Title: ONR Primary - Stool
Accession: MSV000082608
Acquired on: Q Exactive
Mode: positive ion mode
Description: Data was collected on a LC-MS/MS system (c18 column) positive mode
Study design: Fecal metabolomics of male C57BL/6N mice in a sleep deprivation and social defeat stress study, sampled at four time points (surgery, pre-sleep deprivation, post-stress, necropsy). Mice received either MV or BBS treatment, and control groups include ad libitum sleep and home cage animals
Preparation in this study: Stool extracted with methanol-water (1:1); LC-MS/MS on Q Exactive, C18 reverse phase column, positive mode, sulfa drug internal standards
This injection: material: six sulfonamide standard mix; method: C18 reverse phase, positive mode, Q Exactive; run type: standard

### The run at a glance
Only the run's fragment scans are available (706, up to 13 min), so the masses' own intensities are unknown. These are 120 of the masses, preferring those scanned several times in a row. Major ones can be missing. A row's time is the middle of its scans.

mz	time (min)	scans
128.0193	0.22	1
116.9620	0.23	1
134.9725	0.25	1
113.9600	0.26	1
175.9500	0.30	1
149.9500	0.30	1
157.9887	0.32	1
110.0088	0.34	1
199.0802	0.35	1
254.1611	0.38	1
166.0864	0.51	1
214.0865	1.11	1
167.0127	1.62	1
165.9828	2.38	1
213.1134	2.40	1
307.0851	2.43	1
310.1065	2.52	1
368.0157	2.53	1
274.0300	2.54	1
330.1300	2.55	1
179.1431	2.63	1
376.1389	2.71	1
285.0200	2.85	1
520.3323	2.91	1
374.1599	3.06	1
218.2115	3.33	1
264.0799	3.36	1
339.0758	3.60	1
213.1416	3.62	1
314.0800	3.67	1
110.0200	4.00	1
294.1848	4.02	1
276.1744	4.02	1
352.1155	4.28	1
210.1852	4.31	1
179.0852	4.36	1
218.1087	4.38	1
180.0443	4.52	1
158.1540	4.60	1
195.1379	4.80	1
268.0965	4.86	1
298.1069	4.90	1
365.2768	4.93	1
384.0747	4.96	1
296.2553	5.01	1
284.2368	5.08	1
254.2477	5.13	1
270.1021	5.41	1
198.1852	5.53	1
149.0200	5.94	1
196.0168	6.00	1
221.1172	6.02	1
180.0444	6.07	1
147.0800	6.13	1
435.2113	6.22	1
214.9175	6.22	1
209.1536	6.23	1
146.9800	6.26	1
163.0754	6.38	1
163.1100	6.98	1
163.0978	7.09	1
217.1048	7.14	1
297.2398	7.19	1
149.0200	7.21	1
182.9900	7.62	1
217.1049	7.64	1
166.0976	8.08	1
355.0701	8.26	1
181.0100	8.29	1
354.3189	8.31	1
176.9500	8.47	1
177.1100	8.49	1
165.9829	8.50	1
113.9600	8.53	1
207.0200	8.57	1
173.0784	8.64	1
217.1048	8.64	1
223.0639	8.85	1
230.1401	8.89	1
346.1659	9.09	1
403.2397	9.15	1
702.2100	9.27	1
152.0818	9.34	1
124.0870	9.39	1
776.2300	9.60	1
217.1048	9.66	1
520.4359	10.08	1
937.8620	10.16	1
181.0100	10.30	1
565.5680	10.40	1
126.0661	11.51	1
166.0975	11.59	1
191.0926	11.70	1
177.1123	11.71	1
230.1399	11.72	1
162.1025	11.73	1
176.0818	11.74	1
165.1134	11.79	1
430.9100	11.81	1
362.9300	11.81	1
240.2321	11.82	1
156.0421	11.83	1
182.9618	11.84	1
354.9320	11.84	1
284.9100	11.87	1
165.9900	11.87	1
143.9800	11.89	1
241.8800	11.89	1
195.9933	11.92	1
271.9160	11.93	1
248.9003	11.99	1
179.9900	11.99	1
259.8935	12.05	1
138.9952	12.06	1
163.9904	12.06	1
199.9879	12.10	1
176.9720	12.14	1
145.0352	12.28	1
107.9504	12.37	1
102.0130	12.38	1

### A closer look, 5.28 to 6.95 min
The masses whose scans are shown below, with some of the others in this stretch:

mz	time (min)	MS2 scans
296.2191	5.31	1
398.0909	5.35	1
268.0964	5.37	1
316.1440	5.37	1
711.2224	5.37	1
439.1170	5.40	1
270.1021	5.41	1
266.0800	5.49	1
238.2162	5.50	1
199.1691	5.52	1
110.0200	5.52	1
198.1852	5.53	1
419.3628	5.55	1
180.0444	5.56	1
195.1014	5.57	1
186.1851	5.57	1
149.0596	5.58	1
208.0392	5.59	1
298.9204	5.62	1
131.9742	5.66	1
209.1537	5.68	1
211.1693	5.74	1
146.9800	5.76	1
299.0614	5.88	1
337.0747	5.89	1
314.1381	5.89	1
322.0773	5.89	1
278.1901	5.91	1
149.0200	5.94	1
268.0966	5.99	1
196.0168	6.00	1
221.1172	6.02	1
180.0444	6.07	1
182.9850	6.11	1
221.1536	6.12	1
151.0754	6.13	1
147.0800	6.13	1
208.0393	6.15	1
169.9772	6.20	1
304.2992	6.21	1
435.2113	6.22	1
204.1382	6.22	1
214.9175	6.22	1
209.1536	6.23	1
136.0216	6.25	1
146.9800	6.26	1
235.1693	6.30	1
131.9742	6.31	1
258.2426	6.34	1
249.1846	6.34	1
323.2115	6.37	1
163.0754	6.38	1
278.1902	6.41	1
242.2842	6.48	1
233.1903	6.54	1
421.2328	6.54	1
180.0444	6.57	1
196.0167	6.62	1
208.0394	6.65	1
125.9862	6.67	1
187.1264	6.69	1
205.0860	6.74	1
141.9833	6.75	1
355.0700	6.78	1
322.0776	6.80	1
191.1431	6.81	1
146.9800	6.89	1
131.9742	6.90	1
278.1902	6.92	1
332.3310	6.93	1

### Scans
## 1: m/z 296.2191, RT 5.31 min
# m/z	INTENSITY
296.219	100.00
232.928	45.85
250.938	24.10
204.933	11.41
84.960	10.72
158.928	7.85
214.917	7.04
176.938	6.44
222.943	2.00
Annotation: Likely inorganic or metal-containing ion. Estimated probability 0.80.

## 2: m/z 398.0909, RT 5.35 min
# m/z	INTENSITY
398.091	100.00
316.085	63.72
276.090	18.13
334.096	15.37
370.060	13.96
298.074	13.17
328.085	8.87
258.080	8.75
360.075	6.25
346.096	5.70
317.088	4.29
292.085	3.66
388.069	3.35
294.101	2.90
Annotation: Neutral losses: C2H4 to 370.060. Tentative formulas, best first: C17H20NO8S+, score 0.79. Assuming C17H20NO8S+: assigned product ions: 370.060 C15H16NO8S+, 360.075 C14H18NO8S+, 328.085 C14H18NO6S+, 316.085 C13H18NO6S+, 298.074 C13H16NO5S+, 258.080 C11H16NO4S+.

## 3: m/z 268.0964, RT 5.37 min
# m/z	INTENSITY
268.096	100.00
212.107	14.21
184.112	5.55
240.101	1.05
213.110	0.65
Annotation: Ion formula C16H14NO3+; adduct and structure open. Estimated probability 0.99. Likely class: Coumarins and derivatives.
Peaks: 268.096 C16H14NO3+ (precursor); 240.101 C15H14NO2+ loss of CO; 212.107 C14H14NO+ loss of C2O2; 184.112 C13H14N+ loss of C3O3

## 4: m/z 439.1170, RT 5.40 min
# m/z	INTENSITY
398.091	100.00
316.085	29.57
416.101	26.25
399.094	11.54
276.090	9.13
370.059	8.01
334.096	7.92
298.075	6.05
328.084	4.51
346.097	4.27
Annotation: Tentative formulas, best first: C19H23N2O8S+, score 0.66. Top candidate: [M+H]+ of C19H22N2O8S. Assuming C19H23N2O8S+: assigned product ions: 398.091 C17H20NO8S+, 370.059 C15H16NO8S+, 334.096 C13H20NO7S+, 328.084 C14H18NO6S+, 316.085 C13H18NO6S+, 298.075 C13H16NO5S+, 276.090 C11H18NO5S+.

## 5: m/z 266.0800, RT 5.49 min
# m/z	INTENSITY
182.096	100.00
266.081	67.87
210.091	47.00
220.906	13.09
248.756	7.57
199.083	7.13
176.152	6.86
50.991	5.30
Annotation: Tentative formulas, best first: C16H12NO3+, score 0.12.

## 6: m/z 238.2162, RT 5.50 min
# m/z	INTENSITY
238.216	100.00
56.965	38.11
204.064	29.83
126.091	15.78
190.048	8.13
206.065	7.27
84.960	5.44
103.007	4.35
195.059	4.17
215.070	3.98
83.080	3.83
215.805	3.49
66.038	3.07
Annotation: Ion formula C15H28NO+; adduct and structure open. This scan alone may not settle the call.

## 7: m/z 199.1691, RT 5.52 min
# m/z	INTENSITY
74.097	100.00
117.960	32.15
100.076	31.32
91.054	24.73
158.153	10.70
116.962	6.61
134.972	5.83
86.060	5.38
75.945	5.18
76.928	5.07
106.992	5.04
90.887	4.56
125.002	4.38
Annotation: C12H23O2+; most likely C12H22O2 as [M+H]+. No structure assigned. Much of the strong signal is not assigned to this ion.

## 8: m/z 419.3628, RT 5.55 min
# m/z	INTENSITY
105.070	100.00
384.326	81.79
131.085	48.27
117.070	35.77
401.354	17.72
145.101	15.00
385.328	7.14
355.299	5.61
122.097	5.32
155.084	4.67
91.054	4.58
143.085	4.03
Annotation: C26H47N2O2+; most likely C26H46N2O2 as [M+H]+. No structure assigned. Estimated probability 0.84.
Peaks: 401.354 C26H45N2O+ loss of H2O; 384.326 C26H42NO+ loss of H2O + NH3; 355.299 C25H39O+; 145.101 C11H13+; 143.085 C11H11+; 131.085 C10H11+; 122.097 C8H12N+; 117.070 C9H9+; 105.070 C8H9+; 91.054 C7H7+

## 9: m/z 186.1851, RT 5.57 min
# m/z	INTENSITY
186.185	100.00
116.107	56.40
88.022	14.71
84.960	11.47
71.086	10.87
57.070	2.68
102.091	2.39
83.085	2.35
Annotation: C11H24NO+; most likely C11H23NO as [M+H]+. No structure assigned. Estimated probability 0.99.
Peaks: 186.185 C11H24NO+ (precursor); 116.107 C6H14NO+ loss of C5H10; 102.091 C5H12NO+ loss of C6H12; 83.085 C6H11+ loss of C5H13NO; 71.086 C5H11+ loss of C6H13NO; 57.070 C4H9+ loss of C7H15NO
Chance of each structure for C11H23NO [M+H]+: CCC(C)CNC(=O)C(C)C(C)C (in silico), p=12%; N-[(2S)-2-methylbutyl]hexanamide, CCCCCC(=O)NCC(C)CC, p=8%; 3-methyl-N-(2-methylbutyl)pentanamide, CCC(C)CNC(=O)CC(C)CC, p=8%; N-pentylhexanamide, CCCCCNC(=O)CCCCC, p=7%; something else, p=65%

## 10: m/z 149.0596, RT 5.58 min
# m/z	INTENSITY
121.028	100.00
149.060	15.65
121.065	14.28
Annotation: Ion formula C9H9O2+; adduct and structure open. Estimated probability 1.00.
Peaks: 149.060 C9H9O2+ (precursor); 121.065 C8H9O+ loss of CO; 121.028 C7H5O2+ loss of C2H4

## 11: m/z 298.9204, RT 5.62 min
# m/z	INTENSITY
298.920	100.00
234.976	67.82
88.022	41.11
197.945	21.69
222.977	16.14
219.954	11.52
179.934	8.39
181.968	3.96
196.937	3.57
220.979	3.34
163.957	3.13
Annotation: Likely inorganic or metal-containing ion. Estimated probability 0.80.

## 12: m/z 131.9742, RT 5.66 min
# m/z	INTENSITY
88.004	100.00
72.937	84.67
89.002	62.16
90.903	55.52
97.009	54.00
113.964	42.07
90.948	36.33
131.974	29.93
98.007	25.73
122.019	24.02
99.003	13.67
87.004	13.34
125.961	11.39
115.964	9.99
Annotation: Likely inorganic or metal-containing ion. Estimated probability 0.80.

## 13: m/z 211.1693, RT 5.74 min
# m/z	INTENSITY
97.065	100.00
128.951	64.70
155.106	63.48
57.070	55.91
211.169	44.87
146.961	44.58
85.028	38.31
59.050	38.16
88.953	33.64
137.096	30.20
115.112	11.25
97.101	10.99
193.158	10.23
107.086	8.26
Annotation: C13H23O2+; most likely C13H22O2 as [M+H]+. No structure assigned. Estimated probability 0.95.
Peaks: 211.169 C13H23O2+ (precursor); 193.158 C13H21O+ loss of H2O; 155.106 C9H15O2+ loss of C4H8; 137.096 C9H13O+ loss of C4H10O; 115.112 C7H15O+ loss of C6H8O; 107.086 C8H11+ loss of C5H12O2; 97.101 C7H13+ loss of C6H10O2; 97.065 C6H9O+ loss of C7H14O; 85.028 C4H5O2+ loss of C9H18; 59.050 C3H7O+ loss of C10H16O; 57.070 C4H9+ loss of C9H14O2

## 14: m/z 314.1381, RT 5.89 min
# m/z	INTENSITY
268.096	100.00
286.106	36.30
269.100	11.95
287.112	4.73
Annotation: C18H19NO4, seen as [M+H]+; assigned to Coumarin 314, CCOC(=O)c1cc2cc3c4c(c2oc1=O)CCCN4CCC3. Estimated probability 0.93.
Peaks: 286.106 C16H16NO4+ loss of C2H4; 268.096 C16H14NO3+ loss of C2H6O
Chance of each structure for C18H19NO4 [M+H]+: Coumarin 314, CCOC(=O)c1cc2cc3c4c(c2oc1=O)CCCN4CCC3, p=93%; something else, p=7%

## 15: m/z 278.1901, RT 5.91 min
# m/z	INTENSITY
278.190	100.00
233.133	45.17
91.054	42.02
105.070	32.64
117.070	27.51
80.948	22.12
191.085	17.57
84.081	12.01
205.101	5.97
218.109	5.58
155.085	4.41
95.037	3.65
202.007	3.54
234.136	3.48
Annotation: Ion formula C20H24N+; adduct and structure open. Estimated probability 1.00. Likely class: Dibenzocycloheptenes.
Peaks: 278.190 C20H24N+ (precursor); 233.133 C18H17+ loss of C2H7N; 218.109 C17H14+•; 205.101 C16H13+ loss of C4H11N; 191.085 C15H11+ loss of C5H13N; 155.085 C12H11+ loss of C8H13N; 117.070 C9H9+ loss of C11H15N; 105.070 C8H9+ loss of C12H15N; 91.054 C7H7+ loss of C13H17N; 84.081 C5H10N+ loss of C15H14

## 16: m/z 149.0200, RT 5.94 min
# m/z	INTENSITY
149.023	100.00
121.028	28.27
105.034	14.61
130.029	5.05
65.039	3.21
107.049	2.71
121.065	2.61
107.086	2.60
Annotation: No confident match or formula.

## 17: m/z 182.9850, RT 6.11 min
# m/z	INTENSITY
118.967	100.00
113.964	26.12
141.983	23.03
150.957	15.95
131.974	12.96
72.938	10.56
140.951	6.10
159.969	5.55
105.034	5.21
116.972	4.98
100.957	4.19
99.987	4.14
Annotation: Likely inorganic or metal-containing ion. Estimated probability 0.80.

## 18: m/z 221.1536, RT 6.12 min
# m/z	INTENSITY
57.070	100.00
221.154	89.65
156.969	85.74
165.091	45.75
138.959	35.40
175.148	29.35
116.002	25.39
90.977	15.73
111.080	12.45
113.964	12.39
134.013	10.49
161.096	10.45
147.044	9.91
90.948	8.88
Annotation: C14H21O2+; most likely C14H20O2 as [M+H]+. No structure assigned. Estimated probability 0.82.
Peaks: 221.154 C14H21O2+ (precursor); 175.148 C13H19+ loss of CH2O2; 165.091 C10H13O2+ loss of C4H8; 161.096 C11H13O+ loss of C3H8O; 111.080 C7H11O+ loss of C7H10O; 57.070 C4H9+ loss of C10H12O2
Chance of each structure for C14H20O2 [M+H]+: 2-(4-tert-butyl-2,6-dimethylphenyl)acetic acid, Cc1cc(C(C)(C)C)cc(C)c1CC(=O)O, p=14%; 2-(4-tert-butylphenyl)-2-methylpropanoic acid, CC(C)(C)c1ccc(C(C)(C)C(=O)O)cc1, p=8%; something else, p=78%

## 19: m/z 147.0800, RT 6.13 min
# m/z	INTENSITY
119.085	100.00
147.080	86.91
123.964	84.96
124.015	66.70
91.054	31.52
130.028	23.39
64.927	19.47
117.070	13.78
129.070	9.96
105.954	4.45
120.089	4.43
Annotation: Ion formula C10H11O+; adduct and structure open.

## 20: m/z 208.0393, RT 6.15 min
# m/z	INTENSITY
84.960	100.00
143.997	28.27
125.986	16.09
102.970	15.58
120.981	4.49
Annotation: Likely calcium adduct ion: CaC7H10N3O2+. Estimated probability 0.80.

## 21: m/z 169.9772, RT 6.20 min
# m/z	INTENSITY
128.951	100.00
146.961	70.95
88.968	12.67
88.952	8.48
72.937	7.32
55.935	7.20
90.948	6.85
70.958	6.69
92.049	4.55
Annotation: Likely inorganic or metal-containing ion. Estimated probability 0.80.

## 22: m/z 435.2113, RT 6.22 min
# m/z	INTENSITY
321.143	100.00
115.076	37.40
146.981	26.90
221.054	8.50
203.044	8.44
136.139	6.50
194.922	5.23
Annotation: C18H37NaO8P+; most likely C18H37O8P as [M+Na]+. No structure assigned. Estimated probability 0.98. Likely class: Organic phosphoric acids and derivatives.
Peaks: 321.143 C12H27NaO6P+ loss of C6H10O2; 221.054 C6H15NaO5P+; 203.044 C6H13NaO4P+; 146.981 C2H5NaO4P+; 115.076 C6H11O2+
Chance of each structure for C18H37O8P [M+Na]+: bis(2-butoxyethyl) 2-(4-oxobutoxy)ethyl phosphate, CCCCOCCOP(=O)(OCCOCCCC)OCCOCCCC=O, p=11%; CCCCOCCOP(=O)(OCCOCCCC)OCCOC(=O)CCC (in silico), p=8%; CCCCOCCOP(=O)(OCCOCCCC)OCCOC(=O)C(C)C (in silico), p=3%; something else, p=78%

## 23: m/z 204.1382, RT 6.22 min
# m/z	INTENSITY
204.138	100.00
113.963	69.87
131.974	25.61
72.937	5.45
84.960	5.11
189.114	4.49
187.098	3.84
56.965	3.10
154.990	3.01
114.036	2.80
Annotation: Ion formula probably C13H18NO+. This ion alone may not settle the call.

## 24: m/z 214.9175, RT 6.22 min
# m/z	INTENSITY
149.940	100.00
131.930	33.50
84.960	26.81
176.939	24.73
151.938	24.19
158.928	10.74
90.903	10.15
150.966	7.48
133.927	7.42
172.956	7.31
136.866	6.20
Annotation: Likely inorganic or metal-containing ion. Estimated probability 0.80.

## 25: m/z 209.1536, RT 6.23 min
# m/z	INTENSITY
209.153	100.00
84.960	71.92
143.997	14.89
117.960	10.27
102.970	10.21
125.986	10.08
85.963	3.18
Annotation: Ion formula C13H21O2+; adduct and structure open. This scan alone may not settle the call. Much of the strong signal is not assigned to this ion.

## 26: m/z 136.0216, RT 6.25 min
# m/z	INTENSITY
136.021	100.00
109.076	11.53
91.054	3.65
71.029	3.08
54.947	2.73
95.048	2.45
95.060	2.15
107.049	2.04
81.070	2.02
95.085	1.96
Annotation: Unassigned.

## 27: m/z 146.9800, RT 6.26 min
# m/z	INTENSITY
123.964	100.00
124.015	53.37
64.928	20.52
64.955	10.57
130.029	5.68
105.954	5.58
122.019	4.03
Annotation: Likely inorganic or metal-containing ion. This scan alone may not settle the call. Estimated probability 0.74.

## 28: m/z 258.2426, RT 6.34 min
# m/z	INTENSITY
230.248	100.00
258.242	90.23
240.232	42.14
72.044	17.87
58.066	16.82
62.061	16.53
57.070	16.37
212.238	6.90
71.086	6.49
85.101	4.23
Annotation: C15H32NO2+; most likely C15H31NO2 as [M+H]+. No structure assigned. Estimated probability 0.92. Likely class: Carboxylic acids and derivatives.
Peaks: 258.242 C15H32NO2+ (precursor); 240.232 C15H30NO+ loss of H2O; 230.248 C14H32NO+ loss of CO; 85.101 C6H13+ loss of C9H19NO2; 72.044 C3H6NO+ loss of C12H26O; 71.086 C5H11+ loss of C10H21NO2; 62.061 C2H8NO+ loss of C13H24O; 58.066 C3H8N+; 57.070 C4H9+
Chance of each structure for C15H31NO2 [M+H]+: CCCCCCCCCCCCN(C=O)CCO (in silico), p=20%; something else, p=80%

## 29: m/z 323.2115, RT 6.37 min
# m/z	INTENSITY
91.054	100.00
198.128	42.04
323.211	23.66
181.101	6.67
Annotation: C21H27N2O+; most likely C21H26N2O as [M+H]+. No structure assigned. Estimated probability 0.99. Likely class: Benzene and substituted derivatives.
Peaks: 323.211 C21H27N2O+ (precursor); 198.128 C14H16N+ loss of C7H11NO; 181.101 C14H13+ loss of C7H14N2O; 91.054 C7H7+
Chance of each structure for C21H26N2O [M+H]+: 3-Cyclohexyl-1,1-dibenzylurea, O=C(NC1CCCCC1)N(Cc1ccccc1)Cc1ccccc1, p=35%; something else, p=65%

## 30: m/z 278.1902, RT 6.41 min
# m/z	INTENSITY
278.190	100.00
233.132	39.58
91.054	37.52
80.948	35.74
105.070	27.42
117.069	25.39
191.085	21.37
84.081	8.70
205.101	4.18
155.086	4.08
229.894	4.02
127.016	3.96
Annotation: Ion formula C20H24N+; adduct and structure open. Estimated probability 1.00. Likely class: Dibenzocycloheptenes.
Peaks: 278.190 C20H24N+ (precursor); 233.132 C18H17+ loss of C2H7N; 205.101 C16H13+ loss of C4H11N; 191.085 C15H11+ loss of C5H13N; 155.086 C12H11+ loss of C8H13N; 117.069 C9H9+ loss of C11H15N; 105.070 C8H9+ loss of C12H15N; 91.054 C7H7+ loss of C13H17N; 84.081 C5H10N+ loss of C15H14

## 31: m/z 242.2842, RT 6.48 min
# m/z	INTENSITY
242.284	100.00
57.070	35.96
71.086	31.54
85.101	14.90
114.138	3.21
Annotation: Ion formula C16H36N+; adduct and structure open. Estimated probability 1.00.
Peaks: 242.284 C16H36N+ (precursor); 85.101 C6H13+ loss of C10H23N; 71.086 C5H11+ loss of C11H25N; 57.070 C4H9+ loss of C12H27N

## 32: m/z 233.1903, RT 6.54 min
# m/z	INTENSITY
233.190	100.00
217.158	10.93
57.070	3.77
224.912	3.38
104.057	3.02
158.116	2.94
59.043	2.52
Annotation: Ion formula probably C16H25O+. Estimated probability 0.74.
Peaks: 233.190 C16H25O+ (precursor); 217.158 C15H21O+ loss of CH4; 57.070 C4H9+ loss of C12H16O

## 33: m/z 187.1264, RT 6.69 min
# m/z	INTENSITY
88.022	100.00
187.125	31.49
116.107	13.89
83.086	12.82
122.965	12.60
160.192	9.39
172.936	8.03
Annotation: [M+H]+ of C9H18N2S; best candidate, uncertain: 3-cyclohexyl-1,1-dimethylthiourea, CN(C)C(=S)NC1CCCCC1. Estimated probability 0.60.
Peaks: 187.125 C9H19N2S+ (precursor); 88.022 C3H6NS+ loss of C6H13N; 83.086 C6H11+ loss of C3H8N2S
Chance of each structure for C9H18N2S [M+H]+: 3-cyclohexyl-1,1-dimethylthiourea, CN(C)C(=S)NC1CCCCC1, p=60%; something else, p=40%

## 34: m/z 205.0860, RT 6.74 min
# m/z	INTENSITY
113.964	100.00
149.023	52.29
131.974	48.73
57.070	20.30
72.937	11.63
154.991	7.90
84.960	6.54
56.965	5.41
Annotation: Ion formula C12H13O3+; adduct and structure open. This scan alone may not settle the call. Much of the strong signal is not assigned to this ion.

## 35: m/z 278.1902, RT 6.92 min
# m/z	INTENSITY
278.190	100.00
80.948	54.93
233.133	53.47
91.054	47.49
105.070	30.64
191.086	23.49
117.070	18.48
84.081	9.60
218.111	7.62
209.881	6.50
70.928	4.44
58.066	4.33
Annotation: Ion formula C20H24N+; adduct and structure open. Estimated probability 1.00. Likely class: Dibenzocycloheptenes.
Peaks: 278.190 C20H24N+ (precursor); 233.133 C18H17+ loss of C2H7N; 191.086 C15H11+ loss of C5H13N; 117.070 C9H9+ loss of C11H15N; 105.070 C8H9+ loss of C12H15N; 91.054 C7H7+ loss of C13H17N; 84.081 C5H10N+ loss of C15H14; 58.066 C3H8N+

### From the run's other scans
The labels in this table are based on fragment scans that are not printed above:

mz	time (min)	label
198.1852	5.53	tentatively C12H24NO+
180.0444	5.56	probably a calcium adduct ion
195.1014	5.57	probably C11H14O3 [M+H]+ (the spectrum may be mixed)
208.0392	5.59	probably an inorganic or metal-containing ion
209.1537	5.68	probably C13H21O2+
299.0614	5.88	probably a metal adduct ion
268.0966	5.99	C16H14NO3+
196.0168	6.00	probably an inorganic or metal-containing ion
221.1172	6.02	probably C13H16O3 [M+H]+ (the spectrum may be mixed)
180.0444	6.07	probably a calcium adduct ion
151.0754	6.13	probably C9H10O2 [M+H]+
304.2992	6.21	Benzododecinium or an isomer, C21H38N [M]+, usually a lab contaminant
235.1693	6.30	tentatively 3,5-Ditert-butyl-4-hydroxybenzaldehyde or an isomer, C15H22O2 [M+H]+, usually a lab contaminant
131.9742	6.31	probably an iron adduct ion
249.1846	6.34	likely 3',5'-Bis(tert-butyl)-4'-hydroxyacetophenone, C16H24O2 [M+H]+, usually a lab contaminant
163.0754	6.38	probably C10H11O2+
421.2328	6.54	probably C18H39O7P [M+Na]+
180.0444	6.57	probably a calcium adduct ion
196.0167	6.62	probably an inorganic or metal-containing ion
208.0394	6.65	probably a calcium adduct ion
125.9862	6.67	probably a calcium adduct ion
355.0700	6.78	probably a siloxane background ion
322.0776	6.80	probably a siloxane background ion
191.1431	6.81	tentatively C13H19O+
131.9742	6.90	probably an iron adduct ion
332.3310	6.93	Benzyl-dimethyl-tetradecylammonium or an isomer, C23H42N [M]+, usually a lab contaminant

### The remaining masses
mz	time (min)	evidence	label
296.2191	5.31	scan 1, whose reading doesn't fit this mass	unlabelled
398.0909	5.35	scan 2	unlabelled
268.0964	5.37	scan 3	C16H14NO3+
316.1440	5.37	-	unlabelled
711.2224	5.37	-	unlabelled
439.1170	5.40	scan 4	unlabelled
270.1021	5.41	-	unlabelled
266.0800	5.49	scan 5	unlabelled
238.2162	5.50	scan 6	probably C15H28NO+
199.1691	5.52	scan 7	probably C12H22O2 [M+H]+ (the spectrum may be mixed)
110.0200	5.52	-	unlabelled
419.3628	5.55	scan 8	probably C26H46N2O2 [M+H]+
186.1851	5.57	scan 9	probably C11H23NO [M+H]+
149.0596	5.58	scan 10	C9H9O2+
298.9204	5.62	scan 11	probably an inorganic or metal-containing ion
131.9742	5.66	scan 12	probably an inorganic or metal-containing ion
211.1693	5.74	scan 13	probably C13H22O2 [M+H]+
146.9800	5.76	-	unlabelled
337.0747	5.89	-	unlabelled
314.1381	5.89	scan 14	Coumarin 314, C18H19NO4 [M+H]+, usually a lab contaminant
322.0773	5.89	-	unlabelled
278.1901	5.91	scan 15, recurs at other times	C20H24N+ (perhaps background, or a peak's tail)
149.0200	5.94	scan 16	unlabelled
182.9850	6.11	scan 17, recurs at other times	probably an inorganic or metal-containing ion (perhaps background, or a peak's tail)
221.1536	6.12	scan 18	probably C14H20O2 [M+H]+
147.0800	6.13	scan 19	probably C10H11O+
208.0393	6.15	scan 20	probably a calcium adduct ion
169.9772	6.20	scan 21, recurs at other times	probably an inorganic or metal-containing ion (perhaps background, or a peak's tail)
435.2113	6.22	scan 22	probably C18H37O8P [M+Na]+
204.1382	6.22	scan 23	tentatively C13H18NO+
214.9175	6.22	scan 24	probably an inorganic or metal-containing ion
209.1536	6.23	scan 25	probably C13H21O2+ (the spectrum may be mixed)
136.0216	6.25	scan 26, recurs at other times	unlabelled (perhaps background, or a peak's tail)
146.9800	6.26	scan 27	probably an inorganic or metal-containing ion
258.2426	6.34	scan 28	probably C15H31NO2 [M+H]+
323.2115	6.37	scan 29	probably C21H26N2O [M+H]+
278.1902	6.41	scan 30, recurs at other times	C20H24N+ (perhaps background, or a peak's tail)
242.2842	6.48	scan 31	C16H36N+
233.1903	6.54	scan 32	tentatively C16H25O+
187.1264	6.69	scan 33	tentatively 3-cyclohexyl-1,1-dimethylthiourea, C9H18N2S [M+H]+
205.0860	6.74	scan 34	probably C12H13O3+ (the spectrum may be mixed)
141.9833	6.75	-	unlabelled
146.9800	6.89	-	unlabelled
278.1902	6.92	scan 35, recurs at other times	C20H24N+ (perhaps background, or a peak's tail)